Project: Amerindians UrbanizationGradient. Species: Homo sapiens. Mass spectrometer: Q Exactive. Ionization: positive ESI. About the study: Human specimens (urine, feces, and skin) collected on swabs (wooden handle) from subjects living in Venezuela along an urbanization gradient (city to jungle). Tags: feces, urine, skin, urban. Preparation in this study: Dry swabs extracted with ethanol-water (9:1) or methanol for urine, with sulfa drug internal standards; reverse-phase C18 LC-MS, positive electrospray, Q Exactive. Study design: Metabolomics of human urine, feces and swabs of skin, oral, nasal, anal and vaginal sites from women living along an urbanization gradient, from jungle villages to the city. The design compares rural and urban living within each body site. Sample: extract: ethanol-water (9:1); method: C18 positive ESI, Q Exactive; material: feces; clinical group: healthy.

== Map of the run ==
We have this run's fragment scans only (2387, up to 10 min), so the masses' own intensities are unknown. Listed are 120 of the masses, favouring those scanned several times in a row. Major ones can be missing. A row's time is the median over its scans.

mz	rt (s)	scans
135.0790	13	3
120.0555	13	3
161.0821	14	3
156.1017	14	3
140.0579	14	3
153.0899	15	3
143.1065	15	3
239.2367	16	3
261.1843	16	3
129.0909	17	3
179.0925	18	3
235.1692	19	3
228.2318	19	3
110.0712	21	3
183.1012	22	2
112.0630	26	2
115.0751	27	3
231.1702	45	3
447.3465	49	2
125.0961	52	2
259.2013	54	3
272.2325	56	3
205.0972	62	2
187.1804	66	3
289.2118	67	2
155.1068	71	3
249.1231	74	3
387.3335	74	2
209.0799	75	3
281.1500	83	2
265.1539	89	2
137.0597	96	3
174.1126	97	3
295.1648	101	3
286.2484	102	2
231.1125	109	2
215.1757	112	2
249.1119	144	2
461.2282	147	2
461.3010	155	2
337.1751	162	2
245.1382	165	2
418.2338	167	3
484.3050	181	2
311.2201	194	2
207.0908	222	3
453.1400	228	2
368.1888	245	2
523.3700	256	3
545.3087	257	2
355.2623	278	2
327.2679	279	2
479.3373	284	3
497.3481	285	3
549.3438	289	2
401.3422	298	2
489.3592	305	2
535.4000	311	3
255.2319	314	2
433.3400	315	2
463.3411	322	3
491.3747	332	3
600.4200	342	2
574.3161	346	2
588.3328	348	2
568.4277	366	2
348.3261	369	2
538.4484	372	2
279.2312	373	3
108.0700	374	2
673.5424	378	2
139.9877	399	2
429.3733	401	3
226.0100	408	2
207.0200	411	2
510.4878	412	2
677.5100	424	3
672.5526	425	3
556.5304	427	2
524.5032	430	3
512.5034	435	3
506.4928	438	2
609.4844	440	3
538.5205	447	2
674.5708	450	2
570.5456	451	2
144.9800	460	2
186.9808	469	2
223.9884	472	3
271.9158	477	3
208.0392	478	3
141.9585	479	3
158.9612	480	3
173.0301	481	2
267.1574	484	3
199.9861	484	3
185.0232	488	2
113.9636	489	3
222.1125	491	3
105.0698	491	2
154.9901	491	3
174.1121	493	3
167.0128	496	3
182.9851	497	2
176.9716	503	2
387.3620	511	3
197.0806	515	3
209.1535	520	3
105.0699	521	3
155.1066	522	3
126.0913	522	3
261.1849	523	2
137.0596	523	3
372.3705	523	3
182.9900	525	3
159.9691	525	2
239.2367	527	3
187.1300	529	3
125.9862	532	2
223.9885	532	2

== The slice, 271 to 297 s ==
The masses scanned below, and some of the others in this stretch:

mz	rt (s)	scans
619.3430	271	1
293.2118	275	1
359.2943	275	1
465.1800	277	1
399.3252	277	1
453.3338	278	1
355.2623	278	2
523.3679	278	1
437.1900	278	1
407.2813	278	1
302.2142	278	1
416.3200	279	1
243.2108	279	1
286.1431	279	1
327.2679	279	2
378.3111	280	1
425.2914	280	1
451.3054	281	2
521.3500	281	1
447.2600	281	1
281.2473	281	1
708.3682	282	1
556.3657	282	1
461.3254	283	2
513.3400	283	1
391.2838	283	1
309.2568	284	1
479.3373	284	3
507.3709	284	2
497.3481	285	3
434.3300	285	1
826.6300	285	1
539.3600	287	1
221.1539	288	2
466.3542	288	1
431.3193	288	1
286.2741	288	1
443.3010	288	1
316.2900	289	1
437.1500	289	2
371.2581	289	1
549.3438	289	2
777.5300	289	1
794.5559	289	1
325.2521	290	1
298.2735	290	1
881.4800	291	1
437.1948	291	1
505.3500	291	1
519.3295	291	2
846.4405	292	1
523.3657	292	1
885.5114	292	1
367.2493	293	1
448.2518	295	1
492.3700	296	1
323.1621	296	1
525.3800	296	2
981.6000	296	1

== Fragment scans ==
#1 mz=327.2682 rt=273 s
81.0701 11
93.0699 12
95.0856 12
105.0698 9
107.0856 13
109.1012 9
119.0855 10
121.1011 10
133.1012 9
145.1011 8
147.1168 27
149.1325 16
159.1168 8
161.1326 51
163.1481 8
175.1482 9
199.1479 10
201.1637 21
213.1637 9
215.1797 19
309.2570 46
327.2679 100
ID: The ion is C23H35O+. (p = 1.00).
Annotated peaks:
- m/z 81.0701 C6H9+
- m/z 93.0699 C7H9+
- m/z 95.0856 C7H11+
- m/z 105.0698 C8H9+
- m/z 107.0856 C8H11+
- m/z 109.1012 C8H13+
- m/z 119.0855 C9H11+
- m/z 133.1012 C10H13+ (C13H22O lost)
- m/z 145.1011 C11H13+ (C12H22O lost)
- m/z 147.1168 C11H15+ (C12H20O lost)
- m/z 149.1325 C11H17+ (C12H18O lost)
- m/z 159.1168 C12H15+ (C11H20O lost)
- m/z 161.1326 C12H17+ (C11H18O lost)
- m/z 163.1481 C12H19+ (C11H16O lost)
- m/z 175.1482 C13H19+ (C10H16O lost)
- m/z 199.1479 C15H19+ (C8H16O lost)
- m/z 201.1637 C15H21+ (C8H14O lost)
- m/z 213.1637 C16H21+ (C7H14O lost)
- m/z 215.1797 C16H23+ (C7H12O lost)
- m/z 309.2570 C23H33+ (H2O lost)
- m/z 327.2679 C23H35O+ precursor

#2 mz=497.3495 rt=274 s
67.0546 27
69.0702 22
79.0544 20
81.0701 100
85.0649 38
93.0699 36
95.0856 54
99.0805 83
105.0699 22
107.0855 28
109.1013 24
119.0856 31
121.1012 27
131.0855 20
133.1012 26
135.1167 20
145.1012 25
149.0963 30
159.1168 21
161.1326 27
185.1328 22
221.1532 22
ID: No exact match. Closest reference: Panuosterone, CC(C)C(C)(O)CC(O)C(C)(O)C1CCC2(O)C3=CC(=O)C4CC(O)C(O)CC4(C)C3CCC12C ([M+H]+ 495.3316), shifted by +2.0157 (+H2). Likely C28H48O7, observed as [M+H]+. The scaffold is a hypothesis.
Annotated peaks:
- m/z 67.0546 C5H7+
- m/z 69.0702 C5H9+
- m/z 79.0544 C6H7+
- m/z 81.0701 C6H9+
- m/z 93.0699 C7H9+
- m/z 95.0856 C7H11+
- m/z 99.0805 C6H11O+
- m/z 105.0699 C8H9+
- m/z 107.0855 C8H11+
- m/z 109.1013 C8H13+
- m/z 119.0856 C9H11+
- m/z 131.0855 C10H11+
- m/z 133.1012 C10H13+
- m/z 135.1167 C10H15+
- m/z 145.1012 C11H13+
- m/z 149.0963 C10H13O+
- m/z 159.1168 C12H15+
- m/z 161.1326 C12H17+

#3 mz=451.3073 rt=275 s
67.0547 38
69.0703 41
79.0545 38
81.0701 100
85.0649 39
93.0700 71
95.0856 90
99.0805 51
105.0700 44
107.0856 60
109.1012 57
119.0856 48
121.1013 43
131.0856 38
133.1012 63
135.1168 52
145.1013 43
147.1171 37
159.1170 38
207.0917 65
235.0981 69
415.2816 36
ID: The ion is C26H43O6+. (p = 0.95).
Annotated peaks:
- m/z 67.0547 C5H7+
- m/z 69.0703 C5H9+
- m/z 79.0545 C6H7+
- m/z 81.0701 C6H9+
- m/z 85.0649 C5H9O+
- m/z 93.0700 C7H9+
- m/z 95.0856 C7H11+
- m/z 99.0805 C6H11O+
- m/z 105.0700 C8H9+
- m/z 107.0856 C8H11+
- m/z 109.1012 C8H13+
- m/z 119.0856 C9H11+
- m/z 131.0856 C10H11+
- m/z 133.1012 C10H13+
- m/z 135.1168 C10H15+
- m/z 145.1013 C11H13+
- m/z 147.1171 C11H15+
- m/z 159.1170 C12H15+

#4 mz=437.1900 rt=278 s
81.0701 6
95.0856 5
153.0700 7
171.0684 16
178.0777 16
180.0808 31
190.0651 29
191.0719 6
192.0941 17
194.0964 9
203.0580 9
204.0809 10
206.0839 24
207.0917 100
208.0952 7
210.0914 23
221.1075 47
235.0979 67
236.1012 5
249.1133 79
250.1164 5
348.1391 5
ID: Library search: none. Formula candidates: C21H29N2O8+, score 0.19. Small ions: 81.0701 C6H9+.

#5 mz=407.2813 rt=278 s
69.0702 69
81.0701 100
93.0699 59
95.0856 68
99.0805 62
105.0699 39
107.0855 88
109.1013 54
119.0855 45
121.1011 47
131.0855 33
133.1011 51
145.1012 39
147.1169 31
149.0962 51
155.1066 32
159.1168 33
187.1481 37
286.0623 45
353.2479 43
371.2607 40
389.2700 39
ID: The ion is C24H39O5+. (p = 1.00).
Annotated peaks:
- m/z 69.0702 C5H9+
- m/z 81.0701 C6H9+
- m/z 93.0699 C7H9+
- m/z 95.0856 C7H11+
- m/z 99.0805 C6H11O+
- m/z 105.0699 C8H9+
- m/z 107.0855 C8H11+
- m/z 109.1013 C8H13+
- m/z 119.0855 C9H11+
- m/z 131.0855 C10H11+
- m/z 133.1011 C10H13+
- m/z 145.1012 C11H13+
- m/z 147.1169 C11H15+
- m/z 149.0962 C10H13O+
- m/z 155.1066 C9H15O2+
- m/z 159.1168 C12H15+
- m/z 187.1481 C14H19+
- m/z 353.2479 C24H33O2+ (3 H2O lost)
- m/z 389.2700 C24H37O4+ (H2O lost)

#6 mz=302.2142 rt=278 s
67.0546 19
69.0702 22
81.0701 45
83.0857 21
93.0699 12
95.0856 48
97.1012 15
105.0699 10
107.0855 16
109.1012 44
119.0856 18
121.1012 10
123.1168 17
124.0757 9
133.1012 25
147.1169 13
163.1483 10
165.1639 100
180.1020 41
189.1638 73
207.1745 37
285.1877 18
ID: Tentative composition C16H32NO2S+. (p = 0.81).
Annotated peaks:
- m/z 67.0546 C5H7+
- m/z 69.0702 C5H9+
- m/z 81.0701 C6H9+
- m/z 83.0857 C6H11+
- m/z 93.0699 C7H9+
- m/z 95.0856 C7H11+
- m/z 97.1012 C7H13+
- m/z 105.0699 C8H9+
- m/z 107.0855 C8H11+
- m/z 109.1012 C8H13+ (C8H19NO2S lost)
- m/z 119.0856 C9H11+
- m/z 123.1168 C9H15+ (C7H17NO2S lost)
- m/z 124.0757 C7H10NO+
- m/z 133.1012 C10H13+
- m/z 147.1169 C11H15+
- m/z 163.1483 C12H19+
- m/z 165.1639 C12H21+ (C4H11NO2S lost)
- m/z 189.1638 C14H21+
- m/z 207.1745 C14H23O+
- m/z 285.1877 C16H29O2S+ (NH3 lost)

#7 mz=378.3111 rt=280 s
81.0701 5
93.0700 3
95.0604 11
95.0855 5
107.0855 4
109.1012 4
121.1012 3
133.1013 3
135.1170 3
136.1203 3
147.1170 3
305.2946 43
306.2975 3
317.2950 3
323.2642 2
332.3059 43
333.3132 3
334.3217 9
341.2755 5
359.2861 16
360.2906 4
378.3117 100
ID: Likely formula C22H39N3O2 ([M+H]+, ion C22H40N3O2+). (p = 0.78).
Annotated peaks:
- m/z 81.0701 C6H9+
- m/z 93.0700 C7H9+
- m/z 95.0604 C5H7N2+
- m/z 95.0855 C7H11+
- m/z 107.0855 C8H11+
- m/z 109.1012 C8H13+
- m/z 133.1013 C10H13+
- m/z 135.1170 C10H15+
- m/z 147.1170 C11H15+
- m/z 305.2946 C20H37N2+ (C2H3NO2 lost)
- m/z 317.2950 C21H37N2+ (CH3NO2 lost)
- m/z 332.3059 C21H38N3+ (CH2O2 lost)
- m/z 334.3217 C21H40N3+ (CO2 lost)
- m/z 378.3117 C22H40N3O2+ precursor

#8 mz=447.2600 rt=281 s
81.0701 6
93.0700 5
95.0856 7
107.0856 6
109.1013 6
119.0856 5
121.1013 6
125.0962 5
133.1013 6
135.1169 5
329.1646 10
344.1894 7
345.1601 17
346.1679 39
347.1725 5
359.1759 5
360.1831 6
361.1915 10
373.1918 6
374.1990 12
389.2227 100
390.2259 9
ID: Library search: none. No formula scored well. Small ions: 133.1013 C10H13+, 109.1013 C8H13+, 107.0856 C8H11+, 95.0856 C7H11+, 93.0700 C7H9+, 81.0701 C6H9+.

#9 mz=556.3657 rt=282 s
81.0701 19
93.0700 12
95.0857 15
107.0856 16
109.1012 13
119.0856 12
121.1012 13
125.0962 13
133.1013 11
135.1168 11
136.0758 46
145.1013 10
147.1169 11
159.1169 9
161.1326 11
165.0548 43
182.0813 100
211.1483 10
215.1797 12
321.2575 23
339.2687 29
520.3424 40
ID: [M+H]+ of C33H49NO6: Tyr-DCA, CC(CCC(=O)NC(Cc1ccc(O)cc1)C(=O)O)C1CCC2C3CCC4CC(O)CCC4(C)C3CC(O)C12C, or an isomer much like it. (p = 0.96).
Ranked candidates for C33H49NO6 [M+H]+:
- Tyr-DCA, CC(CCC(=O)NC(Cc1ccc(O)cc1)C(=O)O)C1CCC2C3CCC4CC(O)CCC4(C)C3CC(O)C12C 0.43
- Tyr-CDCA, CC(CCC(=O)NC(Cc1ccc(O)cc1)C(=O)O)C1CCC2C3C(O)CC4CC(O)CCC4(C)C3CCC12C 0.08
- something else 0.49
Annotated peaks:
- m/z 81.0701 C6H9+
- m/z 93.0700 C7H9+
- m/z 95.0857 C7H11+
- m/z 107.0856 C8H11+
- m/z 109.1012 C8H13+
- m/z 119.0856 C9H11+
- m/z 125.0962 C8H13O+
- m/z 133.1013 C10H13+
- m/z 135.1168 C10H15+
- m/z 136.0758 C8H10NO+
- m/z 145.1013 C11H13+
- m/z 147.1169 C11H15+
- m/z 159.1169 C12H15+
- m/z 161.1326 C12H17+
- m/z 165.0548 C9H9O3+
- m/z 182.0813 C9H12NO3+
- m/z 211.1483 C16H19+
- m/z 215.1797 C16H23+
- m/z 321.2575 C24H33+
- m/z 339.2687 C24H35O+
- m/z 520.3424 C33H46NO4+ (2 H2O lost)

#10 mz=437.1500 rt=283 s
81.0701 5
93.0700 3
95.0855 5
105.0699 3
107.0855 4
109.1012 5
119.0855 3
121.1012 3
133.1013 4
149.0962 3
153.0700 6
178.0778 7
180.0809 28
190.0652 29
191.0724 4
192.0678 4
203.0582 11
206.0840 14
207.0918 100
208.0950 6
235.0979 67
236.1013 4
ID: Formula C22H21ClN6O2, ion [M+H]+. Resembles Losartan carboxylic acid (C(CC)Cc1nc(Cl)c(C(=O)O)n1Cc1ccc(-c2ccccc2-c2nn[nH]n2)cc1) but not peak for peak; possibly an isomer.
Annotated peaks:
- m/z 153.0700 C12H9+
- m/z 180.0809 C13H10N+
- m/z 190.0652 C14H8N+
- m/z 203.0582 C8H12ClN2O2+
- m/z 206.0840 C14H10N2+•
- m/z 207.0918 C14H11N2+
- m/z 235.0979 C14H11N4+

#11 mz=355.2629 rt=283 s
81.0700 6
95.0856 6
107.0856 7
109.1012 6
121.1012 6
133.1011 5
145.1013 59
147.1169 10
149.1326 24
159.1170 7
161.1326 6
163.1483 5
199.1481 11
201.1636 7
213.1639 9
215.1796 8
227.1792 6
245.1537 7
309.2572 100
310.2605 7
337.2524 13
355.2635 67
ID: The ion is C24H35O2+. Possibly formed in the source. (p = 1.00).
Annotated peaks:
- m/z 81.0700 C6H9+
- m/z 95.0856 C7H11+
- m/z 107.0856 C8H11+
- m/z 109.1012 C8H13+
- m/z 133.1011 C10H13+
- m/z 145.1013 C11H13+
- m/z 147.1169 C11H15+
- m/z 149.1326 C11H17+
- m/z 159.1170 C12H15+ (C12H20O2 lost)
- m/z 161.1326 C12H17+ (C12H18O2 lost)
- m/z 163.1483 C12H19+ (C12H16O2 lost)
- m/z 199.1481 C15H19+ (C9H16O2 lost)
- m/z 201.1636 C15H21+ (C9H14O2 lost)
- m/z 213.1639 C16H21+ (C8H14O2 lost)
- m/z 215.1796 C16H23+ (C8H12O2 lost)
- m/z 227.1792 C17H23+ (C7H12O2 lost)
- m/z 245.1537 C16H21O2+ (C8H14 lost)
- m/z 309.2572 C23H33+ (CH2O2 lost)
- m/z 337.2524 C24H33O+ (H2O lost)
- m/z 355.2635 C24H35O2+ precursor

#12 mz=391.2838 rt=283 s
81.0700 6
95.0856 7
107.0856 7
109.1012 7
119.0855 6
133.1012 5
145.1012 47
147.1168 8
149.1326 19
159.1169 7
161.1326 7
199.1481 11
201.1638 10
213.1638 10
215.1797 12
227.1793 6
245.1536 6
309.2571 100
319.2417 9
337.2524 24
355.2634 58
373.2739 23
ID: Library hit: 12-Ketolithocholic acid; C24H38O4; [M+H]+; CC(CCC(=O)O)C1CCC2C3CCC4CC(O)CCC4(C)C3CC(=O)C12C.
Annotated peaks:
- m/z 81.0700 C6H9+
- m/z 95.0856 C7H11+
- m/z 107.0856 C8H11+
- m/z 109.1012 C8H13+
- m/z 119.0855 C9H11+
- m/z 133.1012 C10H13+
- m/z 145.1012 C11H13+
- m/z 147.1168 C11H15+
- m/z 149.1326 C11H17+
- m/z 159.1169 C12H15+
- m/z 161.1326 C12H17+
- m/z 199.1481 C15H19+ (C9H20O4 lost)
- m/z 201.1638 C15H21+ (C9H18O4 lost)
- m/z 213.1638 C16H21+ (C8H18O4 lost)
- m/z 215.1797 C16H23+ (C8H16O4 lost)
- m/z 227.1793 C17H23+ (C7H16O4 lost)
- m/z 245.1536 C16H21O2+ (C8H18O2 lost)
- m/z 309.2571 C23H33+
- m/z 319.2417 C24H31+
- m/z 337.2524 C24H33O+ (3 H2O lost)
- m/z 355.2634 C24H35O2+ (2 H2O lost)
- m/z 373.2739 C24H37O3+ (H2O lost)

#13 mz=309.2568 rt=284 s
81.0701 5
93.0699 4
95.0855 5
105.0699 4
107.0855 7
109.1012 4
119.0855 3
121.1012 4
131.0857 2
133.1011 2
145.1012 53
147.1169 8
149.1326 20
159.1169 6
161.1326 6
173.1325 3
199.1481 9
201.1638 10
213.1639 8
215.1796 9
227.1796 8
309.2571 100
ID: The ion is C23H33+. Possibly formed in the source. (p = 0.94).
Annotated peaks:
- m/z 81.0701 C6H9+
- m/z 93.0699 C7H9+
- m/z 95.0855 C7H11+
- m/z 105.0699 C8H9+
- m/z 107.0855 C8H11+
- m/z 109.1012 C8H13+
- m/z 119.0855 C9H11+ (C14H22 lost)
- m/z 131.0857 C10H11+ (C13H22 lost)
- m/z 133.1011 C10H13+ (C13H20 lost)
- m/z 145.1012 C11H13+ (C12H20 lost)
- m/z 147.1169 C11H15+ (C12H18 lost)
- m/z 149.1326 C11H17+ (C12H16 lost)
- m/z 159.1169 C12H15+ (C11H18 lost)
- m/z 161.1326 C12H17+ (C11H16 lost)
- m/z 173.1325 C13H17+ (C10H16 lost)
- m/z 199.1481 C15H19+ (C8H14 lost)
- m/z 201.1638 C15H21+ (C8H12 lost)
- m/z 213.1639 C16H21+ (C7H12 lost)
- m/z 215.1796 C16H23+ (C7H10 lost)
- m/z 227.1796 C17H23+ (C6H10 lost)
- m/z 309.2571 C23H33+ precursor

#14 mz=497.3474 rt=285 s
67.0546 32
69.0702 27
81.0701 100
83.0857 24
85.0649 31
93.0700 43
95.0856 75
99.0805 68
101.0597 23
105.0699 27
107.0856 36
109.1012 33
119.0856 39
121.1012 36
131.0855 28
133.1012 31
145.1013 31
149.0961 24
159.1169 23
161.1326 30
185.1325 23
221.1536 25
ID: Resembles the [M+H]+ spectrum of Panuosterone (CC(C)C(C)(O)CC(O)C(C)(O)C1CCC2(O)C3=CC(=O)C4CC(O)C(O)CC4(C)C3CCC12C, m/z 495.3316); the precursor differs by +H2. Formula C28H48O7, [M+H]+. The formula is firmer than the structure.
Annotated peaks:
- m/z 67.0546 C5H7+
- m/z 69.0702 C5H9+
- m/z 81.0701 C6H9+
- m/z 83.0857 C6H11+
- m/z 93.0700 C7H9+
- m/z 95.0856 C7H11+
- m/z 99.0805 C6H11O+
- m/z 105.0699 C8H9+
- m/z 107.0856 C8H11+
- m/z 109.1012 C8H13+
- m/z 119.0856 C9H11+
- m/z 131.0855 C10H11+
- m/z 133.1012 C10H13+
- m/z 145.1013 C11H13+
- m/z 149.0961 C10H13O+
- m/z 159.1169 C12H15+
- m/z 161.1326 C12H17+

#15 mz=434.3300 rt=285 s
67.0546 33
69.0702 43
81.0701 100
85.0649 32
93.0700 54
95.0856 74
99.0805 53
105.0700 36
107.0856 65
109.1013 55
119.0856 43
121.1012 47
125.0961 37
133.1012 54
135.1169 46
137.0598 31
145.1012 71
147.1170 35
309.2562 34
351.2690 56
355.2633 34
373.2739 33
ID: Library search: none. No formula scored well. Small ions: 147.1170 C11H15+, 145.1012 C11H13+, 135.1169 C10H15+, 133.1012 C10H13+, 119.0856 C9H11+, 109.1013 C8H13+, 107.0856 C8H11+, 105.0700 C8H9+, 95.0856 C7H11+, 93.0700 C7H9+, 81.0701 C6H9+, 69.0702 C5H9+, 67.0546 C5H7+.

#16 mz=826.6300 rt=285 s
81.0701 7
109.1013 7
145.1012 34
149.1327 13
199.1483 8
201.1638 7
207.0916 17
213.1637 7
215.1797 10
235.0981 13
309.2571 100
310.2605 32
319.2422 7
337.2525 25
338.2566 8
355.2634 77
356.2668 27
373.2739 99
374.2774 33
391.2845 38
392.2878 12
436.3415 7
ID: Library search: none. No formula scored well. Small ions: 149.1327 C11H17+, 145.1012 C11H13+, 109.1013 C8H13+, 81.0701 C6H9+.

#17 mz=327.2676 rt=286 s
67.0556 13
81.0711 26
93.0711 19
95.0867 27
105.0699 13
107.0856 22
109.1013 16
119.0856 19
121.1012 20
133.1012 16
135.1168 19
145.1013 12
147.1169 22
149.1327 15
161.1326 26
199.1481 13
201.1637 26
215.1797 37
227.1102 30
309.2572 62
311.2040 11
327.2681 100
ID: The ion is C23H35O+. Possibly formed in the source. (p = 0.96).
Annotated peaks:
- m/z 105.0699 C8H9+
- m/z 107.0856 C8H11+
- m/z 109.1013 C8H13+
- m/z 119.0856 C9H11+
- m/z 133.1012 C10H13+ (C13H22O lost)
- m/z 135.1168 C10H15+ (C13H20O lost)
- m/z 145.1013 C11H13+ (C12H22O lost)
- m/z 147.1169 C11H15+ (C12H20O lost)
- m/z 149.1327 C11H17+ (C12H18O lost)
- m/z 161.1326 C12H17+ (C11H18O lost)
- m/z 199.1481 C15H19+ (C8H16O lost)
- m/z 201.1637 C15H21+ (C8H14O lost)
- m/z 215.1797 C16H23+ (C7H12O lost)
- m/z 309.2572 C23H33+ (H2O lost)
- m/z 327.2681 C23H35O+ precursor

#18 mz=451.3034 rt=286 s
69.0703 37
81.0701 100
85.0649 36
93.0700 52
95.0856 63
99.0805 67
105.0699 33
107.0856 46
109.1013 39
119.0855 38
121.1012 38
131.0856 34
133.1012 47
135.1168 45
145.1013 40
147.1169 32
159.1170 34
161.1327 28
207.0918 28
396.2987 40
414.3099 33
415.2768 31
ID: The ion is C26H43O6+. (p = 0.95).
Annotated peaks:
- m/z 69.0703 C5H9+
- m/z 81.0701 C6H9+
- m/z 85.0649 C5H9O+
- m/z 93.0700 C7H9+
- m/z 95.0856 C7H11+
- m/z 99.0805 C6H11O+
- m/z 105.0699 C8H9+
- m/z 107.0856 C8H11+
- m/z 109.1013 C8H13+
- m/z 119.0855 C9H11+
- m/z 131.0856 C10H11+
- m/z 133.1012 C10H13+
- m/z 135.1168 C10H15+
- m/z 145.1013 C11H13+
- m/z 147.1169 C11H15+
- m/z 159.1170 C12H15+
- m/z 161.1327 C12H17+

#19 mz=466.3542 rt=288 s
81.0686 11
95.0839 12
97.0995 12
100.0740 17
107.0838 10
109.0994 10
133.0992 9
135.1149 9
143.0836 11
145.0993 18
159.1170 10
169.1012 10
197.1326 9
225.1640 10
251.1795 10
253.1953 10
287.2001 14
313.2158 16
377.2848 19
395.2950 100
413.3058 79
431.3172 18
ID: Likely formula C27H44O5 ([M+NH4]+, ion C27H48NO5+). (p = 0.97).
Annotated peaks:
- m/z 159.1170 C12H15+
- m/z 169.1012 C13H13+
- m/z 197.1326 C15H17+
- m/z 225.1640 C17H21+
- m/z 251.1795 C19H23+
- m/z 253.1953 C19H25+
- m/z 377.2848 C27H37O+
- m/z 395.2950 C27H39O2+
- m/z 413.3058 C27H41O3+ (2 H2O + NH3 lost)
- m/z 431.3172 C27H43O4+ (H2O + NH3 lost)

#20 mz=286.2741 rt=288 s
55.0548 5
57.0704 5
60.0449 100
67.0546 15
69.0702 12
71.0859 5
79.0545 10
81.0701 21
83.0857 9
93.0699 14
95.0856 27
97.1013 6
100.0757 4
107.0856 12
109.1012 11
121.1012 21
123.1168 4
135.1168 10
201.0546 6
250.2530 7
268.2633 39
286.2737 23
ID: Likely formula C17H35NO2 ([M+H]+, ion C17H36NO2+). (p = 0.79).
Annotated peaks:
- m/z 55.0548 C4H7+
- m/z 57.0704 C4H9+
- m/z 60.0449 C2H6NO+
- m/z 67.0546 C5H7+
- m/z 69.0702 C5H9+
- m/z 71.0859 C5H11+
- m/z 79.0545 C6H7+
- m/z 81.0701 C6H9+
- m/z 83.0857 C6H11+
- m/z 93.0699 C7H9+
- m/z 95.0856 C7H11+
- m/z 97.1013 C7H13+ (C10H23NO2 lost)
- m/z 107.0856 C8H11+
- m/z 109.1012 C8H13+
- m/z 135.1168 C10H15+
- m/z 250.2530 C17H32N+ (2 H2O lost)
- m/z 268.2633 C17H34NO+ (H2O lost)
- m/z 286.2737 C17H36NO2+ precursor

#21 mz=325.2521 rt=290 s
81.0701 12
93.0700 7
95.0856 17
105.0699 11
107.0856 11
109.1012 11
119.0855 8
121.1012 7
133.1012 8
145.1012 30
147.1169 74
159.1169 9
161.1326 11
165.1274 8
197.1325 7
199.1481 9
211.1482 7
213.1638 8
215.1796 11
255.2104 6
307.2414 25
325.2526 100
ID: The ion is C23H33O+. (p = 0.99).
Annotated peaks:
- m/z 81.0701 C6H9+
- m/z 93.0700 C7H9+
- m/z 95.0856 C7H11+
- m/z 105.0699 C8H9+
- m/z 107.0856 C8H11+
- m/z 109.1012 C8H13+
- m/z 119.0855 C9H11+
- m/z 133.1012 C10H13+ (C13H20O lost)
- m/z 145.1012 C11H13+ (C12H20O lost)
- m/z 147.1169 C11H15+ (C12H18O lost)
- m/z 159.1169 C12H15+ (C11H18O lost)
- m/z 161.1326 C12H17+ (C11H16O lost)
- m/z 165.1274 C11H17O+ (C12H16 lost)
- m/z 197.1325 C15H17+ (C8H16O lost)
- m/z 199.1481 C15H19+ (C8H14O lost)
- m/z 211.1482 C16H19+ (C7H14O lost)
- m/z 213.1638 C16H21+ (C7H12O lost)
- m/z 215.1796 C16H23+ (C7H10O lost)
- m/z 255.2104 C19H27+ (C4H6O lost)
- m/z 307.2414 C23H31+ (H2O lost)
- m/z 325.2526 C23H33O+ precursor

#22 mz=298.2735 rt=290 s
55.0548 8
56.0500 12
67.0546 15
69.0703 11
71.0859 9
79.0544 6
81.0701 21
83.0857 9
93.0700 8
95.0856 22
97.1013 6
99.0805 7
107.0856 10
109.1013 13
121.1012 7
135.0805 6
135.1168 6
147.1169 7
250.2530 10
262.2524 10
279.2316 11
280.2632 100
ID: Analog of SPB 17:1;O2; mass difference +12.0000, +C. Likely C18H35NO2, observed as [M+H]+. The scaffold is a hypothesis.
Annotated peaks:
- m/z 55.0548 C4H7+
- m/z 56.0500 C3H6N+
- m/z 67.0546 C5H7+
- m/z 69.0703 C5H9+
- m/z 71.0859 C5H11+
- m/z 79.0544 C6H7+
- m/z 81.0701 C6H9+
- m/z 83.0857 C6H11+
- m/z 93.0700 C7H9+
- m/z 95.0856 C7H11+
- m/z 97.1013 C7H13+
- m/z 107.0856 C8H11+
- m/z 109.1013 C8H13+ (C10H23NO2 lost)
- m/z 135.1168 C10H15+
- m/z 147.1169 C11H15+
- m/z 250.2530 C17H32N+ (CH4O2 lost)
- m/z 262.2524 C18H32N+ (2 H2O lost)
- m/z 280.2632 C18H34NO+ (H2O lost)

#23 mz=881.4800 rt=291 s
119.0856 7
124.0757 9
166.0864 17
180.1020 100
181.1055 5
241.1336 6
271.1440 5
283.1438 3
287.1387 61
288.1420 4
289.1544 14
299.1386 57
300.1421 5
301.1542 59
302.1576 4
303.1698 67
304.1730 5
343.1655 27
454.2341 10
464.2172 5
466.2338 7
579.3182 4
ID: Tentative composition C44H74NaO16+. Another ion of the same compound would help confirm this.

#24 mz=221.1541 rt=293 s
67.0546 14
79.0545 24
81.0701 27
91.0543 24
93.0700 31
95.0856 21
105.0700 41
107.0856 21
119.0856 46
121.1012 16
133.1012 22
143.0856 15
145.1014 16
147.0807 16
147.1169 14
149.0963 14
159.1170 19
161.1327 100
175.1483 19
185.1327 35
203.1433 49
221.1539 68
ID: Level 3: related to the [M+H-H2O]+ ion of Walleminone, C=C1CC(O)C(O)C(C)C(=O)CC2C1CC2(C)C, with -CH2 (-14.0157 Da). That gives C14H21O2+. The scaffold is a hypothesis.
Annotated peaks:
- m/z 67.0546 C5H7+ (C9H14O2 lost)
- m/z 79.0545 C6H7+ (C8H14O2 lost)
- m/z 81.0701 C6H9+ (C8H12O2 lost)
- m/z 91.0543 C7H7+ (C7H14O2 lost)
- m/z 93.0700 C7H9+ (C7H12O2 lost)
- m/z 95.0856 C7H11+ (C7H10O2 lost)
- m/z 105.0700 C8H9+ (C6H12O2 lost)
- m/z 107.0856 C8H11+ (C6H10O2 lost)
- m/z 119.0856 C9H11+ (C5H10O2 lost)
- m/z 133.1012 C10H13+ (C4H8O2 lost)
- m/z 143.0856 C11H11+
- m/z 145.1014 C11H13+ (C3H8O2 lost)
- m/z 147.0807 C10H11O+ (C4H10O lost)
- m/z 147.1169 C11H15+ (C3H6O2 lost)
- m/z 149.0963 C10H13O+ (C4H8O lost)
- m/z 159.1170 C12H15+ (C2H6O2 lost)
- m/z 161.1327 C12H17+ (C2H4O2 lost)
- m/z 175.1483 C13H19+ (CH2O2 lost)
- m/z 185.1327 C14H17+ (2 H2O lost)
- m/z 203.1433 C14H19O+ (H2O lost)
- m/z 221.1539 C14H21O2+ precursor

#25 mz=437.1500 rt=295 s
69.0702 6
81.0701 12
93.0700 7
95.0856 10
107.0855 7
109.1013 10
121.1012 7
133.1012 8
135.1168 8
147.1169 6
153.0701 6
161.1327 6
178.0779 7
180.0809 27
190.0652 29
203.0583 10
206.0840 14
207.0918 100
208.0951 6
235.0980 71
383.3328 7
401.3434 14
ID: [M+H]+ of C22H21ClN6O2. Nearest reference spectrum Losartan carboxylic acid, CCCCc1nc(Cl)c(C(=O)O)n1Cc1ccc(-c2ccccc2-c2nn[nH]n2)cc1; the fit is partial, so an isomer is as likely.
Annotated peaks:
- m/z 153.0701 C12H9+
- m/z 180.0809 C13H10N+
- m/z 190.0652 C14H8N+
- m/z 203.0583 C8H12ClN2O2+
- m/z 206.0840 C14H10N2+•
- m/z 207.0918 C14H11N2+
- m/z 235.0980 C14H11N4+

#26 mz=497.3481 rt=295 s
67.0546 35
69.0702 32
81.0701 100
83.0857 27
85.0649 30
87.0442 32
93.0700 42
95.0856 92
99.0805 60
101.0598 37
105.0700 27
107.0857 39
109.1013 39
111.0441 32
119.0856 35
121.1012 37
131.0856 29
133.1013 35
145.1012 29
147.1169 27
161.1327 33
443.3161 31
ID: Tentative composition C28H49O7+. Another ion of the same compound would help confirm this. (p = 0.63).
Annotated peaks:
- m/z 67.0546 C5H7+
- m/z 69.0702 C5H9+
- m/z 81.0701 C6H9+
- m/z 83.0857 C6H11+
- m/z 85.0649 C5H9O+
- m/z 87.0442 C4H7O2+
- m/z 93.0700 C7H9+
- m/z 95.0856 C7H11+
- m/z 99.0805 C6H11O+
- m/z 101.0598 C5H9O2+
- m/z 105.0700 C8H9+
- m/z 107.0857 C8H11+
- m/z 109.1013 C8H13+
- m/z 111.0441 C6H7O2+
- m/z 119.0856 C9H11+
- m/z 131.0856 C10H11+
- m/z 133.1013 C10H13+
- m/z 145.1012 C11H13+
- m/z 147.1169 C11H15+
- m/z 161.1327 C12H17+
- m/z 443.3161 C28H43O4+ (3 H2O lost)

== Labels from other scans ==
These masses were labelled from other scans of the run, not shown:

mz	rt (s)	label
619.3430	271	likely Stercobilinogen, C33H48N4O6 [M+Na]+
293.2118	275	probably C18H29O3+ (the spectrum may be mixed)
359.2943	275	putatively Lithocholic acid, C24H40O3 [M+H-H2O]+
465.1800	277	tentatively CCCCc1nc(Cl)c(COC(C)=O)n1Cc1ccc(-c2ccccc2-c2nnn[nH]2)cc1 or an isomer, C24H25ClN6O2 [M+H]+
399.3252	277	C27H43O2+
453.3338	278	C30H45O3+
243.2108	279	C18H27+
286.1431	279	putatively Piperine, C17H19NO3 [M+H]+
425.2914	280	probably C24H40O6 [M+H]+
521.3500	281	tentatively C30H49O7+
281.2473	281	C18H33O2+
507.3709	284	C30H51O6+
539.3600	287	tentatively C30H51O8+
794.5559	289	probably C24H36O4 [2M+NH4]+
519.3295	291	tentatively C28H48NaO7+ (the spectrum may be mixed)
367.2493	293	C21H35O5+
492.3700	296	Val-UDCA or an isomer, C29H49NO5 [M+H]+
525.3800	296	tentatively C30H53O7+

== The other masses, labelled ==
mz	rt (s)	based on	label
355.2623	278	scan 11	C24H35O2+
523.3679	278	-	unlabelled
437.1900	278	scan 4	unlabelled
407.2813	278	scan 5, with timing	probably [M+H-H2O]+ of the molecule that gives 425.2914 (C24H40O6)
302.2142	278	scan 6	tentatively C16H32NO2S+
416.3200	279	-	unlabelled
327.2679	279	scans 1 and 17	C23H35O+
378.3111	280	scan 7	probably C22H39N3O2 [M+H]+
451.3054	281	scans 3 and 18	C26H43O6+
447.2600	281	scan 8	unlabelled
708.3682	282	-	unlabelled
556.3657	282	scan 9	Tyr-DCA or an isomer, C33H49NO6 [M+H]+
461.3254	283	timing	probably [M+H-2H2O]+ of the molecule that gives 497.3481 (C28H48O7)
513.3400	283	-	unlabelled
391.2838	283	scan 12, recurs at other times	putatively 12-Ketolithocholic acid, C24H38O4 [M+H]+ (perhaps background, or a peak's tail)
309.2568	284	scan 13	probably C23H33+
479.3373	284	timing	probably [M+H-H2O]+ of the molecule that gives 497.3481 (C28H48O7)
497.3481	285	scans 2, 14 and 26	probably C28H48O7 [M+H]+
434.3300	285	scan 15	unlabelled
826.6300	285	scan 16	unlabelled
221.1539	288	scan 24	C14H21O2+
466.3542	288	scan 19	probably C27H44O5 [M+NH4]+
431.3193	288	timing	probably [M+H-H2O]+ of the molecule that gives 466.3542 (C27H44O5)
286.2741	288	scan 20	probably C17H35NO2 [M+H]+
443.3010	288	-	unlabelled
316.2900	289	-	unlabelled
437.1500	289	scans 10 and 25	tentatively Losartan carboxylic acid or an isomer, C22H21ClN6O2 [M+H]+
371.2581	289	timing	probably [M+H-H2O]+ of the molecule that gives 794.5559 (C24H36O4)
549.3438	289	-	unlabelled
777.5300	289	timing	probably [2M+H]+ of the molecule that gives 794.5559 (C24H36O4)
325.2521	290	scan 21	C23H33O+
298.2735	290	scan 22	probably C18H35NO2 [M+H]+
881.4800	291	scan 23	tentatively C44H74NaO16+
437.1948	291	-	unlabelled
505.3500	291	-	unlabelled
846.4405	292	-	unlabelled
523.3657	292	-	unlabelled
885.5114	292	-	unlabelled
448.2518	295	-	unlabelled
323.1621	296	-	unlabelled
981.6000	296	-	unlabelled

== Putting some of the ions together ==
- At 280 s, 2 masses probably come from one molecule, C24H40O6: 425.2914 [M+H]+ and 407.2813 [M+H-H2O]+.
- At 285 s, 3 masses probably come from one molecule, C28H48O7: 497.3481 [M+H]+, 479.3373 [M+H-H2O]+ and 461.3254 [M+H-2H2O]+.
- At 288 s, 2 masses probably come from one molecule, C27H44O5: 466.3542 [M+NH4]+ and 431.3193 [M+H-H2O]+.
- At 289 s, 3 masses probably come from one molecule, C24H36O4: 794.5559 [2M+NH4]+, 371.2581 [M+H-H2O]+ and 777.5300 [2M+H]+.